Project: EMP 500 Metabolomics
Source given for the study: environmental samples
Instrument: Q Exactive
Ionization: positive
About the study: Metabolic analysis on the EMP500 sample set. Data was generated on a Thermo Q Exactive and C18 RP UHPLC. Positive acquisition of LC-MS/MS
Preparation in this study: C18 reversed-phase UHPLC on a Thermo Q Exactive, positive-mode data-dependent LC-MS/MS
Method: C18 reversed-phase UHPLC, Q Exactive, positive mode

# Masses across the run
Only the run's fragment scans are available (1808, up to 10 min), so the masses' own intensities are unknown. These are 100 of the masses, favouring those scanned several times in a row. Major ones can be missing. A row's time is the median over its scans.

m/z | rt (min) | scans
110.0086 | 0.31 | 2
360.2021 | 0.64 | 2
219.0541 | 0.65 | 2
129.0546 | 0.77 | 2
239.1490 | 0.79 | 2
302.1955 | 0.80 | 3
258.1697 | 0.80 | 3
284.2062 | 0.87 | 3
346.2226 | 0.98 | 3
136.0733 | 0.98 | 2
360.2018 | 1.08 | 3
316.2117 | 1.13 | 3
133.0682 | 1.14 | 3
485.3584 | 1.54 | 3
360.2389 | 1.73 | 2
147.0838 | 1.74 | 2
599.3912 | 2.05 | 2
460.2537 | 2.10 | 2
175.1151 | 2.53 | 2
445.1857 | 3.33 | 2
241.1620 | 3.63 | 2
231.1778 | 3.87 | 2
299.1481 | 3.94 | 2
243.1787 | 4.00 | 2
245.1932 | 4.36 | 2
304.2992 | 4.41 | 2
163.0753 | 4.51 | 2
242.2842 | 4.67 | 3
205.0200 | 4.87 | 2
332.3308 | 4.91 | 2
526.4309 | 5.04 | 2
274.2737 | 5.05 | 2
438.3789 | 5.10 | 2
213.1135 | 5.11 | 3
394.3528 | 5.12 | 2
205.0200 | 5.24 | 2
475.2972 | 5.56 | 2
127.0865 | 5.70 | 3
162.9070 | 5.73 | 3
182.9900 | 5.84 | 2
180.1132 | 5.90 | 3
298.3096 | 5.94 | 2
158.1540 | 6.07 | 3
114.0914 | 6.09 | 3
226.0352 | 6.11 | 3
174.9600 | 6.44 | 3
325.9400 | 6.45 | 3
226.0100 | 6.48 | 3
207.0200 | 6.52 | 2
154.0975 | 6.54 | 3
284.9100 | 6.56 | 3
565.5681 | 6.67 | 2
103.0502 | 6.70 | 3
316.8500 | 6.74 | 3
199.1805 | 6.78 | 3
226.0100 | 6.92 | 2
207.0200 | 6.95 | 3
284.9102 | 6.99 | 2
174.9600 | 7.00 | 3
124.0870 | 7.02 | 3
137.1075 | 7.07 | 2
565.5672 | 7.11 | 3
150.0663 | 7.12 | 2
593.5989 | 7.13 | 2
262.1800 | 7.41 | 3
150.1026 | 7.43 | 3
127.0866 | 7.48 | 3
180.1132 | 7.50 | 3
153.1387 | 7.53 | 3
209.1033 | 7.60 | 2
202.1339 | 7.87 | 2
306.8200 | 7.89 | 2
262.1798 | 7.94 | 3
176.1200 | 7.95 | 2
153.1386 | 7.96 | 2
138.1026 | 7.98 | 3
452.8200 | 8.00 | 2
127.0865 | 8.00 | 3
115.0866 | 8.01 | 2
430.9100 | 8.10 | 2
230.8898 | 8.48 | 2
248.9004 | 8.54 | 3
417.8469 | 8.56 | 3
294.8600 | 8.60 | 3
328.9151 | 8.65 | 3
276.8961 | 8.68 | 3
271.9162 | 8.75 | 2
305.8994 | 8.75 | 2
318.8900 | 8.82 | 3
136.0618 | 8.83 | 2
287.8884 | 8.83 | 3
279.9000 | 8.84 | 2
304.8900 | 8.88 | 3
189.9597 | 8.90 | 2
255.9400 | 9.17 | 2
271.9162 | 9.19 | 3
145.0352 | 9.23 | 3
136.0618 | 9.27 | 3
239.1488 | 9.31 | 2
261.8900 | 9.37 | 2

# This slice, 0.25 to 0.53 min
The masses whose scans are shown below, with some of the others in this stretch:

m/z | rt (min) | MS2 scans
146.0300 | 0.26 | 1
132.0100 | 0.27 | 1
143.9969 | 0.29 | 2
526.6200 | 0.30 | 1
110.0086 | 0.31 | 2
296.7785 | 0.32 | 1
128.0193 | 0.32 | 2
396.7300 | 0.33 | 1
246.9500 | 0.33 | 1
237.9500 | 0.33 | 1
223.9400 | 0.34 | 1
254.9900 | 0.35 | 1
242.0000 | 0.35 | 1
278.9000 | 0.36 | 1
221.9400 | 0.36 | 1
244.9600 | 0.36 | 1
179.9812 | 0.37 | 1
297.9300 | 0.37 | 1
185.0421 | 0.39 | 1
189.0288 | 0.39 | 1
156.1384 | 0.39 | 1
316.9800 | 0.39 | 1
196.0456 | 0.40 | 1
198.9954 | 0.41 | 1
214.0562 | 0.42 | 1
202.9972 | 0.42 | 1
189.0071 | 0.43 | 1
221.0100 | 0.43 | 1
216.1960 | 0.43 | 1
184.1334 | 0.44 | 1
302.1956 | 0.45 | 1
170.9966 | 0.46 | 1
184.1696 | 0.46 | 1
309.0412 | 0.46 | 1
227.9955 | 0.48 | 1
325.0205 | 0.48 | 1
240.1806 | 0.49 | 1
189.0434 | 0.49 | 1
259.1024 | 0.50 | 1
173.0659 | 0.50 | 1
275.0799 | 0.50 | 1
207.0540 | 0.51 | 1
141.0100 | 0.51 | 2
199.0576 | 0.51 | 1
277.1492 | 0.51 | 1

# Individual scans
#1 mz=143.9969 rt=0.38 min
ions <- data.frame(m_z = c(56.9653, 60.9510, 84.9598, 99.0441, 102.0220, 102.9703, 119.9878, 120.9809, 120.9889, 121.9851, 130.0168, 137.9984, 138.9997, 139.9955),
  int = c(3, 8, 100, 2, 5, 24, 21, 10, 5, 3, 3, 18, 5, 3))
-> Reads as inorganic or metal-containing ion. (p = 0.80)

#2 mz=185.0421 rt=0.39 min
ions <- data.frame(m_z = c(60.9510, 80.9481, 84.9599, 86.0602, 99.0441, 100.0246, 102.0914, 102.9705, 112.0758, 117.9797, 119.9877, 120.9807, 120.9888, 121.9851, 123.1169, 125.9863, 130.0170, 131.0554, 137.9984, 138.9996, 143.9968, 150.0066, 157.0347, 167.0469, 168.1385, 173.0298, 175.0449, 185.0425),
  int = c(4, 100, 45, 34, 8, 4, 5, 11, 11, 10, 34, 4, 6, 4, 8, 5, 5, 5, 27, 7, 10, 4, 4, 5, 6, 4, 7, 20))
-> Best ion formula, uncertain: C6H10NaO5+. This scan alone may not settle the call. Much of the strong signal is not assigned to this ion.

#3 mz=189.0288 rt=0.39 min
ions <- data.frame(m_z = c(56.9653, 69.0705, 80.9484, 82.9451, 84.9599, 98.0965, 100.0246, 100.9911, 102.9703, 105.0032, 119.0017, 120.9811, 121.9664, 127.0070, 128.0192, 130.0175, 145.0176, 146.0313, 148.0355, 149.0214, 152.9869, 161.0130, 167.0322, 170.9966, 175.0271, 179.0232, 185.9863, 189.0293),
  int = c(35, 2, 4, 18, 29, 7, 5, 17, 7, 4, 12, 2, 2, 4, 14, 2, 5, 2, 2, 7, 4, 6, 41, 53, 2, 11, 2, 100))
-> Best ion formula, uncertain: C5H11NaO4P+. This ion alone may not settle the call.

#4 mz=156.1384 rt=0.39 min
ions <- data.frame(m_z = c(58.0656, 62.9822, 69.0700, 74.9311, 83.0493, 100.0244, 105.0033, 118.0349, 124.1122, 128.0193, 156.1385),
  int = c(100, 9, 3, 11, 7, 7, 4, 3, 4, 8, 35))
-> Tentatively Triacetonamine, CC1(C)CC(=O)CC(C)(C)N1 (C9H17NO, [M+H]+). (p = 0.65). Class: Piperidines.
Possible structures for C9H17NO [M+H]+ (probability):
- 0.65 Triacetonamine, CC1(C)CC(=O)CC(C)(C)N1
- 0.03 2,2,6,6-tetramethylpiperidin-3-one, CC1(C)CCC(=O)C(C)(C)N1
- 0.32 something else
Assigned peaks:
- 58.0656: C3H8N+ loss of C6H10O
- 83.0493: C5H7O+ loss of C4H11N
- 156.1385: C9H18NO+ precursor

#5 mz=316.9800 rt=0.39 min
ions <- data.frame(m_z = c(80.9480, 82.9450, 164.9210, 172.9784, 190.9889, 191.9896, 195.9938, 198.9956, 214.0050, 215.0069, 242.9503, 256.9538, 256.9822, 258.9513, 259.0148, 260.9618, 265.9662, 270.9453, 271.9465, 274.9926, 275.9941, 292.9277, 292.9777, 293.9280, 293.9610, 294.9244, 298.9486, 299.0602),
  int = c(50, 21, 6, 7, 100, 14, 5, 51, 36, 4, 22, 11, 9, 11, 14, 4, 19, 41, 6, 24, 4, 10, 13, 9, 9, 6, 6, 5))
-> Reads as inorganic or metal-containing ion. (p = 0.80)

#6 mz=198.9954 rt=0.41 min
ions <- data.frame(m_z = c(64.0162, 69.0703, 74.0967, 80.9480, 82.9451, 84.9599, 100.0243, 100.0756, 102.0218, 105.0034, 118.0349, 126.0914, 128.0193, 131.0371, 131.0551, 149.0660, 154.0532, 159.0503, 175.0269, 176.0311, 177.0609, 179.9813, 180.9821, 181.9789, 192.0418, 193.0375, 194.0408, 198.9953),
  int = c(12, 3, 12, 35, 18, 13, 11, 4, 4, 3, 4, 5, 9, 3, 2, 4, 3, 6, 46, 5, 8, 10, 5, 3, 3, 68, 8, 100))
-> No confident match or formula.

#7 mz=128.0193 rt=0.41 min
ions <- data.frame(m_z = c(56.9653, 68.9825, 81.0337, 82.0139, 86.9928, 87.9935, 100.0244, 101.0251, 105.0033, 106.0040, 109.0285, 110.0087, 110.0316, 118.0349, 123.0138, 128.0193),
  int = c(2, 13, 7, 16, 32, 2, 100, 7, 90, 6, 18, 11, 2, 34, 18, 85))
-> Probably not a sample metabolite as such: magnesium adduct ion, MgC3H6NO3+. (p = 0.73)

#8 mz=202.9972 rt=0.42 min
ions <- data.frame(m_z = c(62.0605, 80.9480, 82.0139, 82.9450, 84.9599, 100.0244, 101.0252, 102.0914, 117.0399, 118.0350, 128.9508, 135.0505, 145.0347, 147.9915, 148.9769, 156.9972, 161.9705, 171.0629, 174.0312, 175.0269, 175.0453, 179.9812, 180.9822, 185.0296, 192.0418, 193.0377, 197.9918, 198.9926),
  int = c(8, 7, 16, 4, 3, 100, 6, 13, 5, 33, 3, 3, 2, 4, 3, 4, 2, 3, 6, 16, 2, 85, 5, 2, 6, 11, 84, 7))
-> Probably not a sample metabolite as such: magnesium adduct ion, MgC4H7N2O4S+. (p = 0.50)

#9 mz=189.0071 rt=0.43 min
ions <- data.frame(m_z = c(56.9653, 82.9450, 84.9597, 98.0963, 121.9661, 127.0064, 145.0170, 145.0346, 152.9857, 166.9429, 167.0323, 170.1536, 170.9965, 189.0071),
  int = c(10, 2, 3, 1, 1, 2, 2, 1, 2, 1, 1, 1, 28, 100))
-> Probably not a sample metabolite as such: calcium adduct ion, CaC5H9O5+. (p = 0.81)

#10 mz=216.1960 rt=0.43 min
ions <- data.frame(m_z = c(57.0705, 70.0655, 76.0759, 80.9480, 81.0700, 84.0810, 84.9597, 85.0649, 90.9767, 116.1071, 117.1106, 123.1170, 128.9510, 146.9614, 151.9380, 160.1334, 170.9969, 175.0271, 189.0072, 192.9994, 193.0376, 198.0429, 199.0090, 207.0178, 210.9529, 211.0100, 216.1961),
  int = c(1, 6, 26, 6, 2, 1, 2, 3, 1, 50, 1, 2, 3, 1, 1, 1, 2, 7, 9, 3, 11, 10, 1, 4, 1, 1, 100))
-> Likely formula C12H25NO2 ([M+H]+, ion C12H26NO2+). (p = 0.95).
Possible structures for C12H25NO2 [M+H]+ (probability):
- 0.17 1-(2-hydroxypropyl)-2,2,6,6-tetramethylpiperidin-4-ol, CC(O)CN1C(C)(C)CC(O)CC1(C)C
- 0.09 1-(3-hydroxypropyl)-2,2,6,6-tetramethylpiperidin-4-ol, CC1(C)CC(O)CC(C)(C)N1CCCO (in silico)
- 0.05 1-(2-methoxyethyl)-2,2,6,6-tetramethylpiperidin-4-ol, COCCN1C(C)(C)CC(O)CC1(C)C
- 0.69 something else
Assigned peaks:
- 70.0655: C4H8N+ loss of C8H18O2
- 76.0759: C3H10NO+ loss of C9H16O
- 85.0649: C5H9O+ loss of C7H17NO
- 116.1071: C6H14NO+ loss of C6H12O
- 123.1170: C9H15+
- 216.1961: C12H26NO2+ precursor

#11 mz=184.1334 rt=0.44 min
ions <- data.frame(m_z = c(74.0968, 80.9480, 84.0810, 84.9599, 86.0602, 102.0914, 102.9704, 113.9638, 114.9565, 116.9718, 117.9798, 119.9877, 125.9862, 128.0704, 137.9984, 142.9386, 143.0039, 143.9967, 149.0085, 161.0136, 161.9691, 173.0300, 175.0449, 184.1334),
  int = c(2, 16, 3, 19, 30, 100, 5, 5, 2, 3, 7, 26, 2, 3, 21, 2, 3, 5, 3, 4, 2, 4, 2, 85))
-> Likely formula C10H17NO2 ([M+H]+, ion C10H18NO2+). (p = 0.81).
Assigned peaks:
- 86.0602: C4H8NO+ loss of C6H10O
- 102.0914: C5H12NO+ loss of C5H6O
- 184.1334: C10H18NO2+ precursor

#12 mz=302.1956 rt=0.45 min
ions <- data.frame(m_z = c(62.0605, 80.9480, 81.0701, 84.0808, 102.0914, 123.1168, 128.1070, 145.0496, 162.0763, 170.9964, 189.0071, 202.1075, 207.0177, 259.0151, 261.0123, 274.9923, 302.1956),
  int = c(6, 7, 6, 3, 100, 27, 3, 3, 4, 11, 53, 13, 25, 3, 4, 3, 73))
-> Likely formula C15H27NO5 ([M+H]+, ion C15H28NO5+). (p = 0.70).
Possible structures for C15H27NO5 [M+H]+ (probability):
- 0.10 CC1(C)CC(OC(=O)CCC(=O)O)CC(C)(C)N1CCO
- 0.90 something else
Assigned peaks:
- 62.0605: C2H8NO+
- 81.0701: C6H9+
- 102.0914: C5H12NO+
- 123.1168: C9H15+ loss of C6H13NO5
- 162.0763: C6H12NO4+ loss of C9H16O
- 202.1075: C9H16NO4+ loss of C6H12O
- 302.1956: C15H28NO5+ precursor

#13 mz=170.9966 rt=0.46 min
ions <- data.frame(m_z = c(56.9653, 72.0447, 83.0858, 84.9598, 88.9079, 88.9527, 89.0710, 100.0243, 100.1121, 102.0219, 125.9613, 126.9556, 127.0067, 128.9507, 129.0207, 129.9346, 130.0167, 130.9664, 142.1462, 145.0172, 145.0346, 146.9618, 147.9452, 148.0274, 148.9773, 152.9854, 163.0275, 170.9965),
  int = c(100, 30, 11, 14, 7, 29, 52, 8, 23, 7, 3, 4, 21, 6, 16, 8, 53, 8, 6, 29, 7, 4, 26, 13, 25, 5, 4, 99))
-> Reads as inorganic or metal-containing ion. This scan alone may not settle the call. (p = 0.78)

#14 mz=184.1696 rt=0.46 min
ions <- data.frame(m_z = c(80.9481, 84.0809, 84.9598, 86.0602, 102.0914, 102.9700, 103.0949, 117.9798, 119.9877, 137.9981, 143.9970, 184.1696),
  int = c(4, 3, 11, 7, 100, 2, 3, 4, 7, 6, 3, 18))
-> Likely formula C11H21NO ([M+H]+, ion C11H22NO+). (p = 0.79).
Assigned peaks:
- 86.0602: C4H8NO+ loss of C7H14
- 102.0914: C5H12NO+ loss of C6H10
- 184.1696: C11H22NO+ precursor

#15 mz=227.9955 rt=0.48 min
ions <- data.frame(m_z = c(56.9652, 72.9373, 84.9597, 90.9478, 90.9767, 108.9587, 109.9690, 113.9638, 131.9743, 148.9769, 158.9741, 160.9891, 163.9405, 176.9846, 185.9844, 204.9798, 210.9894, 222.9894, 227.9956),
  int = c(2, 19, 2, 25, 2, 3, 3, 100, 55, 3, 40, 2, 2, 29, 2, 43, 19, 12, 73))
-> Reads as inorganic or metal-containing ion. (p = 0.80)

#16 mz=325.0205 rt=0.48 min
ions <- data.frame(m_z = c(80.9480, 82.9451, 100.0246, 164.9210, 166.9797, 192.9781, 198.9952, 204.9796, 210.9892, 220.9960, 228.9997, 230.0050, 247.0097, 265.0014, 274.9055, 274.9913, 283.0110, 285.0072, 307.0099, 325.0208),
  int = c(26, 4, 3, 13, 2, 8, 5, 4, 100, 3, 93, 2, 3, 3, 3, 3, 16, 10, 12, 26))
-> Neutral losses: H2O to 307.0099, C2H2O to 283.0110.

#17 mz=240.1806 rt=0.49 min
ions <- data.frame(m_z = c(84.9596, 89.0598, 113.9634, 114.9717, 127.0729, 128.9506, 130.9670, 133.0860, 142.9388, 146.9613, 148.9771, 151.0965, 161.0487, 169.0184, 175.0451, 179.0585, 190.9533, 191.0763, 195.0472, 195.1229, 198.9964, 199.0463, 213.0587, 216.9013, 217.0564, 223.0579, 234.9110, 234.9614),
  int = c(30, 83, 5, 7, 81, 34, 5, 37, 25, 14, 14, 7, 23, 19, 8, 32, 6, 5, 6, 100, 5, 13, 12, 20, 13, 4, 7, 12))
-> Ion formula C10H26NO5+; adduct and structure open. This scan alone may not settle the call. Much of the strong signal is not assigned to this ion.

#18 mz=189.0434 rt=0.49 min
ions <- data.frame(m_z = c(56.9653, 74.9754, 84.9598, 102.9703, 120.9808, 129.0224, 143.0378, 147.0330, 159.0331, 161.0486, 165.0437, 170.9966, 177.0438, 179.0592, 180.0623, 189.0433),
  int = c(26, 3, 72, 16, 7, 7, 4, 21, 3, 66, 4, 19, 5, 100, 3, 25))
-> Probably not a sample metabolite as such: calcium adduct ion, CaC6H13O4+. (p = 0.60)

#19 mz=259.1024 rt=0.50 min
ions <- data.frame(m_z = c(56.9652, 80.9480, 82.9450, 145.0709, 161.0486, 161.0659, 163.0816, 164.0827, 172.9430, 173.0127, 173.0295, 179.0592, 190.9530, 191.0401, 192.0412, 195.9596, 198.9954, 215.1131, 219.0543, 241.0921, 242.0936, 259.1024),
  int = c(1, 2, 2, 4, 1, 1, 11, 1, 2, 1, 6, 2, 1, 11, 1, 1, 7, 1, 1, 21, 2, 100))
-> Neutral losses: H2O to 241.0921, C5H8 to 191.0401.

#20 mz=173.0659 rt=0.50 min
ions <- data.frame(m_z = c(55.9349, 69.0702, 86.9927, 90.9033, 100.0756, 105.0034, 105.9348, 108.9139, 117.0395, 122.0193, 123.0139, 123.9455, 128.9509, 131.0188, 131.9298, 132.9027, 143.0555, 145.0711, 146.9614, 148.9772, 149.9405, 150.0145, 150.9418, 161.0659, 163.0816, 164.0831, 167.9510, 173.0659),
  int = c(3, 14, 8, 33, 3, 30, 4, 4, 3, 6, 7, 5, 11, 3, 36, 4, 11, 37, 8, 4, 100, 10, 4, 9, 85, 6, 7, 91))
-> Neutral losses: CO to 145.0711, CH2O to 143.0555, C5H8 to 105.0034.

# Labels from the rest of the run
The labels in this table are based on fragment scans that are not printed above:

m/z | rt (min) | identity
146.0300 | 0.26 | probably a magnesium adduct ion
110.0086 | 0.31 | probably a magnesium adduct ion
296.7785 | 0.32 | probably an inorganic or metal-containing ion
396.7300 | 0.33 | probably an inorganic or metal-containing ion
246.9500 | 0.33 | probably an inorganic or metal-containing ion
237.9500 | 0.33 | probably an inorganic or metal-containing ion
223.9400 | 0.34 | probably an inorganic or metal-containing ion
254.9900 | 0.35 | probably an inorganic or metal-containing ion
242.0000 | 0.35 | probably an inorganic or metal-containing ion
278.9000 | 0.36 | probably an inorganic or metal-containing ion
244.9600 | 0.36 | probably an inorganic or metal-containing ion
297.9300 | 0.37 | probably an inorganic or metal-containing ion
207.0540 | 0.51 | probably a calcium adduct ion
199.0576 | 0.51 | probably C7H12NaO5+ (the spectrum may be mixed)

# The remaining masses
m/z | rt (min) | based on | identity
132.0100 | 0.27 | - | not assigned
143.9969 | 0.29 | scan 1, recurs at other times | probably an inorganic or metal-containing ion (perhaps background, or a peak's tail)
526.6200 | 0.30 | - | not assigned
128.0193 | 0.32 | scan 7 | probably a magnesium adduct ion
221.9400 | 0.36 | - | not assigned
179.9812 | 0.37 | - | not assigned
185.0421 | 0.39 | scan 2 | tentatively C6H10NaO5+ (the spectrum may be mixed)
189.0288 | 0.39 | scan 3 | tentatively C5H11NaO4P+
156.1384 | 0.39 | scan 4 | tentatively Triacetonamine, C9H17NO [M+H]+, usually a lab contaminant
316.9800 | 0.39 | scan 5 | probably an inorganic or metal-containing ion
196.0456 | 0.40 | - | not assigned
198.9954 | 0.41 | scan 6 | not assigned
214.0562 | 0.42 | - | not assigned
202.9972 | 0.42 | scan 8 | probably a magnesium adduct ion
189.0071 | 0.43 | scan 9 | probably a calcium adduct ion
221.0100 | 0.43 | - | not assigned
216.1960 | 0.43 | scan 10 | probably C12H25NO2 [M+H]+
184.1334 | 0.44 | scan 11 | probably C10H17NO2 [M+H]+
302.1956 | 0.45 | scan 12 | probably C15H27NO5 [M+H]+
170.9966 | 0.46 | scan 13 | probably an inorganic or metal-containing ion
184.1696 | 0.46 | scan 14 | probably C11H21NO [M+H]+
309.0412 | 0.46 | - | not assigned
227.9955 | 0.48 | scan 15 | probably an inorganic or metal-containing ion
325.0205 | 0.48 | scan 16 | not assigned
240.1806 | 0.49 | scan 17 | probably C10H26NO5+ (the spectrum may be mixed)
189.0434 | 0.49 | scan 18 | probably a calcium adduct ion
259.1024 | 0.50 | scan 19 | not assigned
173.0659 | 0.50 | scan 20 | not assigned
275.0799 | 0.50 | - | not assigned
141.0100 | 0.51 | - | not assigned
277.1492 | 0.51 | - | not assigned